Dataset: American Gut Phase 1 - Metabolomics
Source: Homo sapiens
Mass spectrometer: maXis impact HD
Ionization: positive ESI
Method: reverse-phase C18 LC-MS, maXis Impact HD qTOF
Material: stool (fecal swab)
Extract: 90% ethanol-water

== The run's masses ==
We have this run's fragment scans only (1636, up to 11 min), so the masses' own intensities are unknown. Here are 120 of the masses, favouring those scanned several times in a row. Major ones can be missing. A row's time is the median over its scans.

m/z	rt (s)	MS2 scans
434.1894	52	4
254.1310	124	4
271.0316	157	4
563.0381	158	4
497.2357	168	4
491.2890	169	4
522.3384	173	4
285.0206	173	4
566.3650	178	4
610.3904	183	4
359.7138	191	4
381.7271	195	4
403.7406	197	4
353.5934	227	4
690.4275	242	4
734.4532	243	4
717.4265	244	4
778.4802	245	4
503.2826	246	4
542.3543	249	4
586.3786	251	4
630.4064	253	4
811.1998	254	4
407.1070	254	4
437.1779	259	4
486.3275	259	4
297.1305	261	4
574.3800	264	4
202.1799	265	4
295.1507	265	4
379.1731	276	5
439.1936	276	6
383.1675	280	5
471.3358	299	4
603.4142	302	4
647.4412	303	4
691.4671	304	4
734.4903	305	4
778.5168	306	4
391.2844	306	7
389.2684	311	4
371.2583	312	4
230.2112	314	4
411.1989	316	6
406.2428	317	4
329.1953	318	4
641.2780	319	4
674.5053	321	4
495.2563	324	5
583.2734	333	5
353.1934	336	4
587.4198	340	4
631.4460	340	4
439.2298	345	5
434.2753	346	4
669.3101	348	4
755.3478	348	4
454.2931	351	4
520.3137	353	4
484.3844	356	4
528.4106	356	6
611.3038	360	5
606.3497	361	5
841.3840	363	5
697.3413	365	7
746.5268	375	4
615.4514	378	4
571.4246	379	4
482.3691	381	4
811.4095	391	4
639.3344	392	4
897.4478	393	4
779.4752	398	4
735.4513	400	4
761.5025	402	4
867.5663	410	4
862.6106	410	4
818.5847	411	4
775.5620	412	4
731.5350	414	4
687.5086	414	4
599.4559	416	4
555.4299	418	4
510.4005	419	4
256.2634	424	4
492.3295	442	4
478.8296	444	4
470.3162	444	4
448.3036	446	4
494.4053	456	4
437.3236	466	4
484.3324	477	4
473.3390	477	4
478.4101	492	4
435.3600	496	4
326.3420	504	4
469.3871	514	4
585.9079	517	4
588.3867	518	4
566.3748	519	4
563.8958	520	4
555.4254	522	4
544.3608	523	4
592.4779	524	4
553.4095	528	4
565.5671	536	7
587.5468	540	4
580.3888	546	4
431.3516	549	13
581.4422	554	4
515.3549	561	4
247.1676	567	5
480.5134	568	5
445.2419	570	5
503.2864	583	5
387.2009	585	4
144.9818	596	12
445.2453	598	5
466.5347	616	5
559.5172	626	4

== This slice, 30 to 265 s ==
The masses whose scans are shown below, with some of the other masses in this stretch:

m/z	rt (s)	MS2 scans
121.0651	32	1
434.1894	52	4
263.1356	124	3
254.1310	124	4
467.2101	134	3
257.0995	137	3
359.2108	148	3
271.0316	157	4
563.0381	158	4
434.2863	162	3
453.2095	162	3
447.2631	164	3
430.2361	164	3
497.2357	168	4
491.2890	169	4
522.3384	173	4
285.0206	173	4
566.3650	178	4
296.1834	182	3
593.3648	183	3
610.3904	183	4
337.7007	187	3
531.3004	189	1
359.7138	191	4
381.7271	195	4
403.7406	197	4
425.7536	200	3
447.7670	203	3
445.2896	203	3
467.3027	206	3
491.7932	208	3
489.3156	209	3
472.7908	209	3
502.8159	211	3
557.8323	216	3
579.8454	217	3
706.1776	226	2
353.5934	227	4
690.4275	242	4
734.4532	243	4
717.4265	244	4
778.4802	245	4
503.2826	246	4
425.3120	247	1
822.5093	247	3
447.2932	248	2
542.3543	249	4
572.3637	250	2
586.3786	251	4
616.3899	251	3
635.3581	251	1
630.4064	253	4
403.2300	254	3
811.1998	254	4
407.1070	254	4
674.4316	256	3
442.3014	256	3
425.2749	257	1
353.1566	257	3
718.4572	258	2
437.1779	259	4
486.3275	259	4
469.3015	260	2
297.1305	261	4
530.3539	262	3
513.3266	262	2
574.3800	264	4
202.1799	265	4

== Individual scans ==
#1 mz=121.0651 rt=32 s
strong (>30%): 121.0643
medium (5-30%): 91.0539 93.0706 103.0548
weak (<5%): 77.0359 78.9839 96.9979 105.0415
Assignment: The ion is C8H9O+. Estimated probability 1.00.
Fragment ions: 91.0539 C7H7+ (CH2O lost); 93.0706 C7H9+ (CO lost); 103.0548 C8H7+ (H2O lost); 121.0643 C8H9O+ (precursor)

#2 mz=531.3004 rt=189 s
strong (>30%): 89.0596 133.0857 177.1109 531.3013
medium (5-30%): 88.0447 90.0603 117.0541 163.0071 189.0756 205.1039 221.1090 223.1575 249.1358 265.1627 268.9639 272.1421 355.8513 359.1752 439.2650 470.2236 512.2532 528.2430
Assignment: The ion is C23H47O13+. Estimated probability 0.94.
Fragment ions: 89.0596 C4H9O2+; 117.0541 C5H9O3+; 177.1109 C8H17O4+; 189.0756 C8H13O5+; 265.1627 C12H25O6+; 531.3013 C23H47O13+ (precursor)
Chance of each structure for C23H46O13 [M+H]+: 0.37 O=C(O)CCOCCOCCOCCOCCOCCOCCOCCOCCOCCOCCO; 0.12 COC(=O)COCCOCCOCCOCCOCCOCCOCCOCCOCCOCCO; 0.09 CC(OCCOCCOCCOCCOCCOCCOCCOCCOCCOCCO)C(=O)O; 0.42 not listed

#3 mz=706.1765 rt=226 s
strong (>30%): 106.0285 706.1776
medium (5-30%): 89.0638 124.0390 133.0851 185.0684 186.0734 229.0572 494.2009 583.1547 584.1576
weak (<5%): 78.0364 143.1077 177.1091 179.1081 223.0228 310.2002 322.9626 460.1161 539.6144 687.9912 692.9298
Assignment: Precursor ion composition C30H35F3NO13S+; no structure assigned.
Fragment ions: 78.0364 C2H8NS+; 106.0285 C6H4NO+; 124.0390 C6H6NO2+; 177.1091 C9H15F2O+; 179.1081 C8H16FO3+; 706.1776 C30H35F3NO13S+ (precursor)

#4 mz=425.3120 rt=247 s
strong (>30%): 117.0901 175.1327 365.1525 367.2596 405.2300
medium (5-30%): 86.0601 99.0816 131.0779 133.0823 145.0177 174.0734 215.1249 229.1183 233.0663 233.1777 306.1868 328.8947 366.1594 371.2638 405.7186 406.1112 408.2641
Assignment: [M+H]+ of C21H44O8, probably PPG (7), CC(O)COC(C)COC(C)COC(C)COC(C)COC(C)COC(C)CO.

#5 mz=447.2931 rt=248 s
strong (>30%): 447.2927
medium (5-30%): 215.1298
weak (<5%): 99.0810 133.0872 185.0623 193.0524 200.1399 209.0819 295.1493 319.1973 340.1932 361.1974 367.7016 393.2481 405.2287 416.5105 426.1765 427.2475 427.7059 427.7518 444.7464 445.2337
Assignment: Comes out with scan 4, and together they fit one molecule, C21H44O8, as [M+H]+ there and [M+Na]+ here. The ion is then C21H44NaO8+.

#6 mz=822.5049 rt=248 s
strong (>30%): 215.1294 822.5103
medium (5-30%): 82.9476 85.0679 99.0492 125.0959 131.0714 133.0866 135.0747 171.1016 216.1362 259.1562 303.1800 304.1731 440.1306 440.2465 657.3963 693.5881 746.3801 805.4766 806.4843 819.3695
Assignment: Precursor loses NH3 to 805.4766. Low-mass fragments fit 171.1016 C9H15O3+. Formula: undetermined. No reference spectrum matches.

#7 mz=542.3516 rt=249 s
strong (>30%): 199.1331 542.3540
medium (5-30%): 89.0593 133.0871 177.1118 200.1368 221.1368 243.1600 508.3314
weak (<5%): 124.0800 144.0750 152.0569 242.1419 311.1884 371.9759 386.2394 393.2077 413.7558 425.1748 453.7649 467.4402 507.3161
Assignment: Best ion formula, uncertain: C25H52NO11+. A better scan would help confirm this. Estimated probability 0.61.
Fragment ions: 89.0593 C4H9O2+; 177.1118 C8H17O4+; 199.1331 C11H19O3+; 221.1368 C10H21O5+; 243.1600 C13H23O4+; 542.3540 C25H52NO11+ (precursor)

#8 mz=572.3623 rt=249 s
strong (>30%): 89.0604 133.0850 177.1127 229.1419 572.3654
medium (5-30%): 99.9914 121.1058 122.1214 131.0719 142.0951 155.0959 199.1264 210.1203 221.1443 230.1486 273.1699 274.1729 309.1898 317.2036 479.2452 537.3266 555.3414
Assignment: Best ion formula, uncertain: C26H54NO12+. A better scan would help confirm this.

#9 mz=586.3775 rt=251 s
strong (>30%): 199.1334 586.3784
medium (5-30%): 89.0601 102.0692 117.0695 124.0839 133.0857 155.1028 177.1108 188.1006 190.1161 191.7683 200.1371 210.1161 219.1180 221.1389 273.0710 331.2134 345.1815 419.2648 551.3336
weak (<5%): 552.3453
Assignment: C27H56NO12+; most likely C27H52O12 as [M+NH4]+. No structure assigned. A better scan would help confirm this. Estimated probability 0.73.
Fragment ions: 89.0601 C4H9O2+; 117.0695 C9H9+; 177.1108 C8H17O4+; 199.1334 C11H19O3+; 221.1389 C10H21O5+; 586.3784 C27H56NO12+ (precursor)

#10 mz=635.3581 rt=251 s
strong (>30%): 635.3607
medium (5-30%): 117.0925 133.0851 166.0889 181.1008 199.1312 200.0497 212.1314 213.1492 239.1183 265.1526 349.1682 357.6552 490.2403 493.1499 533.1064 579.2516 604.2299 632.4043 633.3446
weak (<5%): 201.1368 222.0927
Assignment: Best ion formula, uncertain: C29H56NaO13+. This ion alone may not settle the call.

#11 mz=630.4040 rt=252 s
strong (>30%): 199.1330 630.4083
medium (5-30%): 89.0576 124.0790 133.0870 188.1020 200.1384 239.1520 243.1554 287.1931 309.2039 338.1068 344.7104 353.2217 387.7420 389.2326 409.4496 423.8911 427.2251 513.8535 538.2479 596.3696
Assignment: Best ion formula, uncertain: C29H60NO13+. A better scan would help confirm this.

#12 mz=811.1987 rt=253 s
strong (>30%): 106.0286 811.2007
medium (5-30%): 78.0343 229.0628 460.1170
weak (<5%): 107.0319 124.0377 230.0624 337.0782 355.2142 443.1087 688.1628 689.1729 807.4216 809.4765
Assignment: [M+H]+ of C42H30N6O12, probably inositol hexanicotinate, O=C(OC1C(OC(=O)c2cccnc2)C(OC(=O)c2cccnc2)C(OC(=O)c2cccnc2)C(OC(=O)c2cccnc2)C1OC(=O)c1cccnc1)c1cccnc1. Estimated probability 0.79.
Fragment ions: 78.0343 C5H4N+ from *c1cccnc1; 106.0286 C6H4NO+ from *C(=O)c1cccnc1; 337.0782 C13H13N4O7+; 688.1628 C36H26N5O10+ (C6H5NO2 lost); 811.2007 C42H31N6O12+ (precursor)
Chance of each structure for C42H30N6O12 [M+H]+: 0.79 inositol hexanicotinate, O=C(OC1C(OC(=O)c2cccnc2)C(OC(=O)c2cccnc2)C(OC(=O)c2cccnc2)C(OC(=O)c2cccnc2)C1OC(=O)c1cccnc1)c1cccnc1; 0.21 not listed

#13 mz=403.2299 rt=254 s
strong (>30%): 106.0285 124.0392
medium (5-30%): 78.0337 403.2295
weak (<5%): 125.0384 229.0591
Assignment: Best ion formula, uncertain: C18H36NaO8+. This ion alone may not settle the call. Some main peaks are unassigned, so the spectrum may be mixed.

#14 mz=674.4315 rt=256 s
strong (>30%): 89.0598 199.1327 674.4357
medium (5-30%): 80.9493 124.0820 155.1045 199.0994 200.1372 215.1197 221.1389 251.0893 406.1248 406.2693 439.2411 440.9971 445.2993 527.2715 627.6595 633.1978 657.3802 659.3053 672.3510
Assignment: C31H64NO14+; most likely C31H60O14 as [M+NH4]+. No structure assigned. A better scan would help confirm this. Estimated probability 0.71.
Fragment ions: 89.0598 C4H9O2+; 199.0994 C13H13NO+•; 199.1327 C11H19O3+; 221.1389 C10H21O5+; 674.4357 C31H64NO14+ (precursor)

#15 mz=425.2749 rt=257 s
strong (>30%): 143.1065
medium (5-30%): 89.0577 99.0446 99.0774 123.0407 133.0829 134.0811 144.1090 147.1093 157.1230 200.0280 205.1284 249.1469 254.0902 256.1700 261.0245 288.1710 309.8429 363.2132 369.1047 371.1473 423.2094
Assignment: Best ion formula, uncertain: C20H41O9+. Estimated probability 0.55.
Fragment ions: 99.0446 C5H7O2+; 143.1065 C8H15O2+
Chance of each structure for C20H40O9 [M+H]+: 0.13 CCCCCC(=O)OCCOCCOCCOCCOCCOCCOCCO; 0.08 CCOC(=O)CCCCCOCCOCCOCCOCCOCCOCCO; 0.79 not listed

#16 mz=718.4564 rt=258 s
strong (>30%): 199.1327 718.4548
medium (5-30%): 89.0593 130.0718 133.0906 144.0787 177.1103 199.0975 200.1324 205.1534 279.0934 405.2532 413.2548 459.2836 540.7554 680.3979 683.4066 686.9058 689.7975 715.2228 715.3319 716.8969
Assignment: Best ion formula, uncertain: C33H68NO15+. A better scan would help confirm this.

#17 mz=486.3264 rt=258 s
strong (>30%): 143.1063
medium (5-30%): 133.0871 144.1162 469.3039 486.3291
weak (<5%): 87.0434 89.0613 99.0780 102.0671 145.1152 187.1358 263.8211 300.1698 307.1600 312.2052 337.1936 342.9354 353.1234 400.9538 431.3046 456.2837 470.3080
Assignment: Best ion formula, uncertain: C22H48NO10+. This ion alone may not settle the call. Estimated probability 0.72.
Fragment ions: 143.1063 C8H15O2+; 486.3291 C22H48NO10+ (precursor)

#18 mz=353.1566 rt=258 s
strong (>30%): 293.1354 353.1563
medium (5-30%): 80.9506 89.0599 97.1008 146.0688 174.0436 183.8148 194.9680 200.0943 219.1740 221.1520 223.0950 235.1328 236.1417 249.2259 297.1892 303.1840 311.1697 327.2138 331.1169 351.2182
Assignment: Best ion formula, uncertain: C16H26NaO7+.

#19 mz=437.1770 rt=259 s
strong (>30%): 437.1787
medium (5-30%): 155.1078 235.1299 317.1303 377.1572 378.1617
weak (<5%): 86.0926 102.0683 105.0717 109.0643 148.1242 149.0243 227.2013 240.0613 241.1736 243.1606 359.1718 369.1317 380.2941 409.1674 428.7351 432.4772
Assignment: Best ion formula, uncertain: C20H30NaO9+.

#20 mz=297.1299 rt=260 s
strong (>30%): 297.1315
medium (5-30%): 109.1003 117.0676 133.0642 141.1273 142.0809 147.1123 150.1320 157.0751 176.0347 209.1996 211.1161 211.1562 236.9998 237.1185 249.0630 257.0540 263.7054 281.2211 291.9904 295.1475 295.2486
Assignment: The ion is C13H22NaO6+. A better scan would help confirm this.

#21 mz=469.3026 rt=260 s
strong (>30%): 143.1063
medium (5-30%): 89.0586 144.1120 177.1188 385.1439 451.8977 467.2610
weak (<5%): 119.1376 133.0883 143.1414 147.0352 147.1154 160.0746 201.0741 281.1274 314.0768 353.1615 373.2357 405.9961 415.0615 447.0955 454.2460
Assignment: Best ion formula, uncertain: C22H45O10+. A better scan would help confirm this. Estimated probability 0.80.
Fragment ions: 89.0586 C4H9O2+; 143.1063 C8H15O2+
Chance of each structure for C22H44O10 [M+H]+: 0.10 CCC(C)(C)C(=O)OCCOCCOCCOCCOCCOCCOCCOCCO; 0.04 CCCCCC(=O)OCCOCCOCCOCCOCCOCCOCCOCCO; 0.86 not listed

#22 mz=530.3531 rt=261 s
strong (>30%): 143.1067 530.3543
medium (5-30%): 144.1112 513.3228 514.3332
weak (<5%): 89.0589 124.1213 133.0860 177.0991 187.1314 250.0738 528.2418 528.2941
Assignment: Tentatively CCCCCC(=O)OCCOCCOCCOCCOCCOCCOCCOCCOCCO (C24H48O11, [M+NH4]+). Estimated probability 0.70. Likely class: Fatty Acyls.
Fragment ions: 143.1067 C8H15O2+; 513.3228 C24H49O11+ (NH3 lost); 530.3543 C24H52NO11+ (precursor)
Chance of each structure for C24H48O11 [M+NH4]+: 0.70 CCCCCC(=O)OCCOCCOCCOCCOCCOCCOCCOCCOCCO; 0.30 not listed

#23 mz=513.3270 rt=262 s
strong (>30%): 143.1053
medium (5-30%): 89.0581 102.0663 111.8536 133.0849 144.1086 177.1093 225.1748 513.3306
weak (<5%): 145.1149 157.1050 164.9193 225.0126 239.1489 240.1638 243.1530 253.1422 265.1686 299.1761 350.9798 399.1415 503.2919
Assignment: Elutes with scan 22, and together they fit one molecule, C24H48O11, as [M+NH4]+ there and [M+H]+ here. That would make the ion C24H49O11+.

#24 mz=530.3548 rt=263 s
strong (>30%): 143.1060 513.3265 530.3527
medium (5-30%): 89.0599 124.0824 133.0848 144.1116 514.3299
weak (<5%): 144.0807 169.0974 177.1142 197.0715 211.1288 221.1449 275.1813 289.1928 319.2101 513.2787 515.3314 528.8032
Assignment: [M+NH4]+ of C24H48O11, probably CCCCCC(=O)OCCOCCOCCOCCOCCOCCOCCOCCOCCO. Estimated probability 0.70.
Fragment ions: 89.0599 C4H9O2+ from *CCOCCO; 143.1060 C8H15O2+ from *CCOC(=O)CCCCC; 513.3265 C24H49O11+ (NH3 lost); 530.3527 C24H52NO11+ (precursor)
Chance of each structure for C24H48O11 [M+NH4]+: 0.70 CCCCCC(=O)OCCOCCOCCOCCOCCOCCOCCOCCOCCO; 0.30 not listed

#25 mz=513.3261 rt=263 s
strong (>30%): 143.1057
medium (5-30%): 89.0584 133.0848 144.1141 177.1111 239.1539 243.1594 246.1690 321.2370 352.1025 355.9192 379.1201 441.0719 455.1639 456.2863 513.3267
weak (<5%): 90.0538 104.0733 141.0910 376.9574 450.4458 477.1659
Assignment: Comes out with scan 24, and together they fit one molecule, C24H48O11, as [M+NH4]+ there and [M+H]+ here. So this ion is probably C24H49O11+.
Fragment ions: 141.0910 C8H13O2+; 143.1057 C8H15O2+; 177.1111 C8H17O4+; 243.1594 C13H23O4+; 513.3267 C24H49O11+ (precursor)

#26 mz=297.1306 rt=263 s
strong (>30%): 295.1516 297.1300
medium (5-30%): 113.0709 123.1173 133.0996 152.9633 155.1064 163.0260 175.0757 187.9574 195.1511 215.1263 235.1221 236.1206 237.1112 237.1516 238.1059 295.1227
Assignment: The ion is C13H22NaO6+. A better scan would help confirm this.

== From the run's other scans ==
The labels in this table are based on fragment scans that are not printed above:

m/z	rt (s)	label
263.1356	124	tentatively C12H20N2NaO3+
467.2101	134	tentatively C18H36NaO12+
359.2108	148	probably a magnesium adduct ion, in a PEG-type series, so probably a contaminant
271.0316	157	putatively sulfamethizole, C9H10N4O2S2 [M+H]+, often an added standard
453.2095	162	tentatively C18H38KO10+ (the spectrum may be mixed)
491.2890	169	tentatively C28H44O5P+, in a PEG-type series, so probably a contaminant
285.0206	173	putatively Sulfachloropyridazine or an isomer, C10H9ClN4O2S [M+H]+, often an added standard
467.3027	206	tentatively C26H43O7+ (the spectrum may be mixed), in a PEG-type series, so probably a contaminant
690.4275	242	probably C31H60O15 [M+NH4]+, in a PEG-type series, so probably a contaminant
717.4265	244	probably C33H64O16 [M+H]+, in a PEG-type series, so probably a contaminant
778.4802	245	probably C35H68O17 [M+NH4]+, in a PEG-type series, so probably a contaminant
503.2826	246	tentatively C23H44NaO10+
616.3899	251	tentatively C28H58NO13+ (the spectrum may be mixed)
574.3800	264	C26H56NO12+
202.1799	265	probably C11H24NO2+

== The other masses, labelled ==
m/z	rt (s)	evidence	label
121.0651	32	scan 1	C8H9O+
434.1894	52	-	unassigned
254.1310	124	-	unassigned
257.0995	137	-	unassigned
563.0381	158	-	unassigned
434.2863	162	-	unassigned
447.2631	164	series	probably an ethoxylated polymer, in a series 44.026 Da apart in neutral mass
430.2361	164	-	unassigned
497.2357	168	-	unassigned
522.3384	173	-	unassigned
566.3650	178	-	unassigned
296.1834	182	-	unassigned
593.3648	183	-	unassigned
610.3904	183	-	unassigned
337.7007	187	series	probably an ethoxylated polymer, in a series 44.026 Da apart in neutral mass
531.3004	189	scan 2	C23H47O13+
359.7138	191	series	probably an ethoxylated polymer, in a series 44.026 Da apart in neutral mass
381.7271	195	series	probably an ethoxylated polymer, in a series 44.026 Da apart in neutral mass
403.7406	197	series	probably an ethoxylated polymer, in a series 44.026 Da apart in neutral mass
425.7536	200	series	probably an ethoxylated polymer, in a series 44.026 Da apart in neutral mass
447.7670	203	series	probably an ethoxylated polymer, in a series 44.026 Da apart in neutral mass
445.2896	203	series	probably an ethoxylated polymer, in a series 44.026 Da apart in neutral mass
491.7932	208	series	probably an ethoxylated polymer, in a series 44.026 Da apart in neutral mass
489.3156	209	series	probably an ethoxylated polymer, in a series 44.026 Da apart in neutral mass
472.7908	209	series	probably an ethoxylated polymer, in a series 44.026 Da apart in neutral mass
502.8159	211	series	probably an ethoxylated polymer, in a series 44.026 Da apart in neutral mass
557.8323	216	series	probably an ethoxylated polymer, in a series 44.026 Da apart in neutral mass
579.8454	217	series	probably an ethoxylated polymer, in a series 44.026 Da apart in neutral mass
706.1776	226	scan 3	C30H35F3NO13S+
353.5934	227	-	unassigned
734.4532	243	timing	probably [M+NH4]+ of the molecule that gives 717.4265 (C33H64O16), in a PEG-type series, so probably a contaminant
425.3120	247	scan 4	likely PPG (7), C21H44O8 [M+H]+, usually a lab contaminant
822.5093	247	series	probably an ethoxylated polymer, in a series 44.026 Da apart in neutral mass
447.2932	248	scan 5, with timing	probably [M+Na]+ of the molecule that gives 425.3120 (likely PPG (7)), usually a lab contaminant
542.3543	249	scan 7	tentatively C25H52NO11+, in a PEG-type series, so probably a contaminant
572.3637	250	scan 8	tentatively C26H54NO12+
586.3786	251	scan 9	probably C27H52O12 [M+NH4]+, in a PEG-type series, so probably a contaminant
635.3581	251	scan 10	tentatively C29H56NaO13+
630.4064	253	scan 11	tentatively C29H60NO13+, in a PEG-type series, so probably a contaminant
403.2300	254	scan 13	tentatively C18H36NaO8+ (the spectrum may be mixed)
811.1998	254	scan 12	likely inositol hexanicotinate, C42H30N6O12 [M+H]+
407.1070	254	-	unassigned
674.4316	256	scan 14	probably C31H60O14 [M+NH4]+, in a PEG-type series, so probably a contaminant
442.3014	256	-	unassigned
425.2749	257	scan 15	tentatively C20H41O9+
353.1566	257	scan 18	tentatively C16H26NaO7+
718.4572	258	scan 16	tentatively C33H68NO15+, in a PEG-type series, so probably a contaminant
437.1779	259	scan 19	tentatively C20H30NaO9+
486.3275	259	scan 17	tentatively C22H48NO10+
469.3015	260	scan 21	tentatively C22H45O10+
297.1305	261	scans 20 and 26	probably C13H22NaO6+
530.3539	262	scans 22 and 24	likely CCCCCC(=O)OCCOCCOCCOCCOCCOCCOCCOCCOCCO, C24H48O11 [M+NH4]+, usually a lab contaminant
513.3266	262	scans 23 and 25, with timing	probably [M+H]+ of the molecule that gives 530.3539 (likely CCCCCC(=O)OCCOCCOCCOCCOCCOCCOCCOCCOCCO), usually a lab contaminant

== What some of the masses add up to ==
- At 244 s, 2 masses probably come from one molecule, C33H64O16, in a PEG-type series, so probably a contaminant: 717.4265 [M+H]+ and 734.4532 [M+NH4]+.
- At 247 s, 2 masses probably come from one molecule, likely PPG (7) (C21H44O8), usually a lab contaminant: 425.3120 [M+H]+ and 447.2932 [M+Na]+.
- At 262 s, 2 masses probably come from one molecule, likely CCCCCC(=O)OCCOCCOCCOCCOCCOCCOCCOCCOCCO (C24H48O11), usually a lab contaminant: 530.3539 [M+NH4]+ and 513.3266 [M+H]+.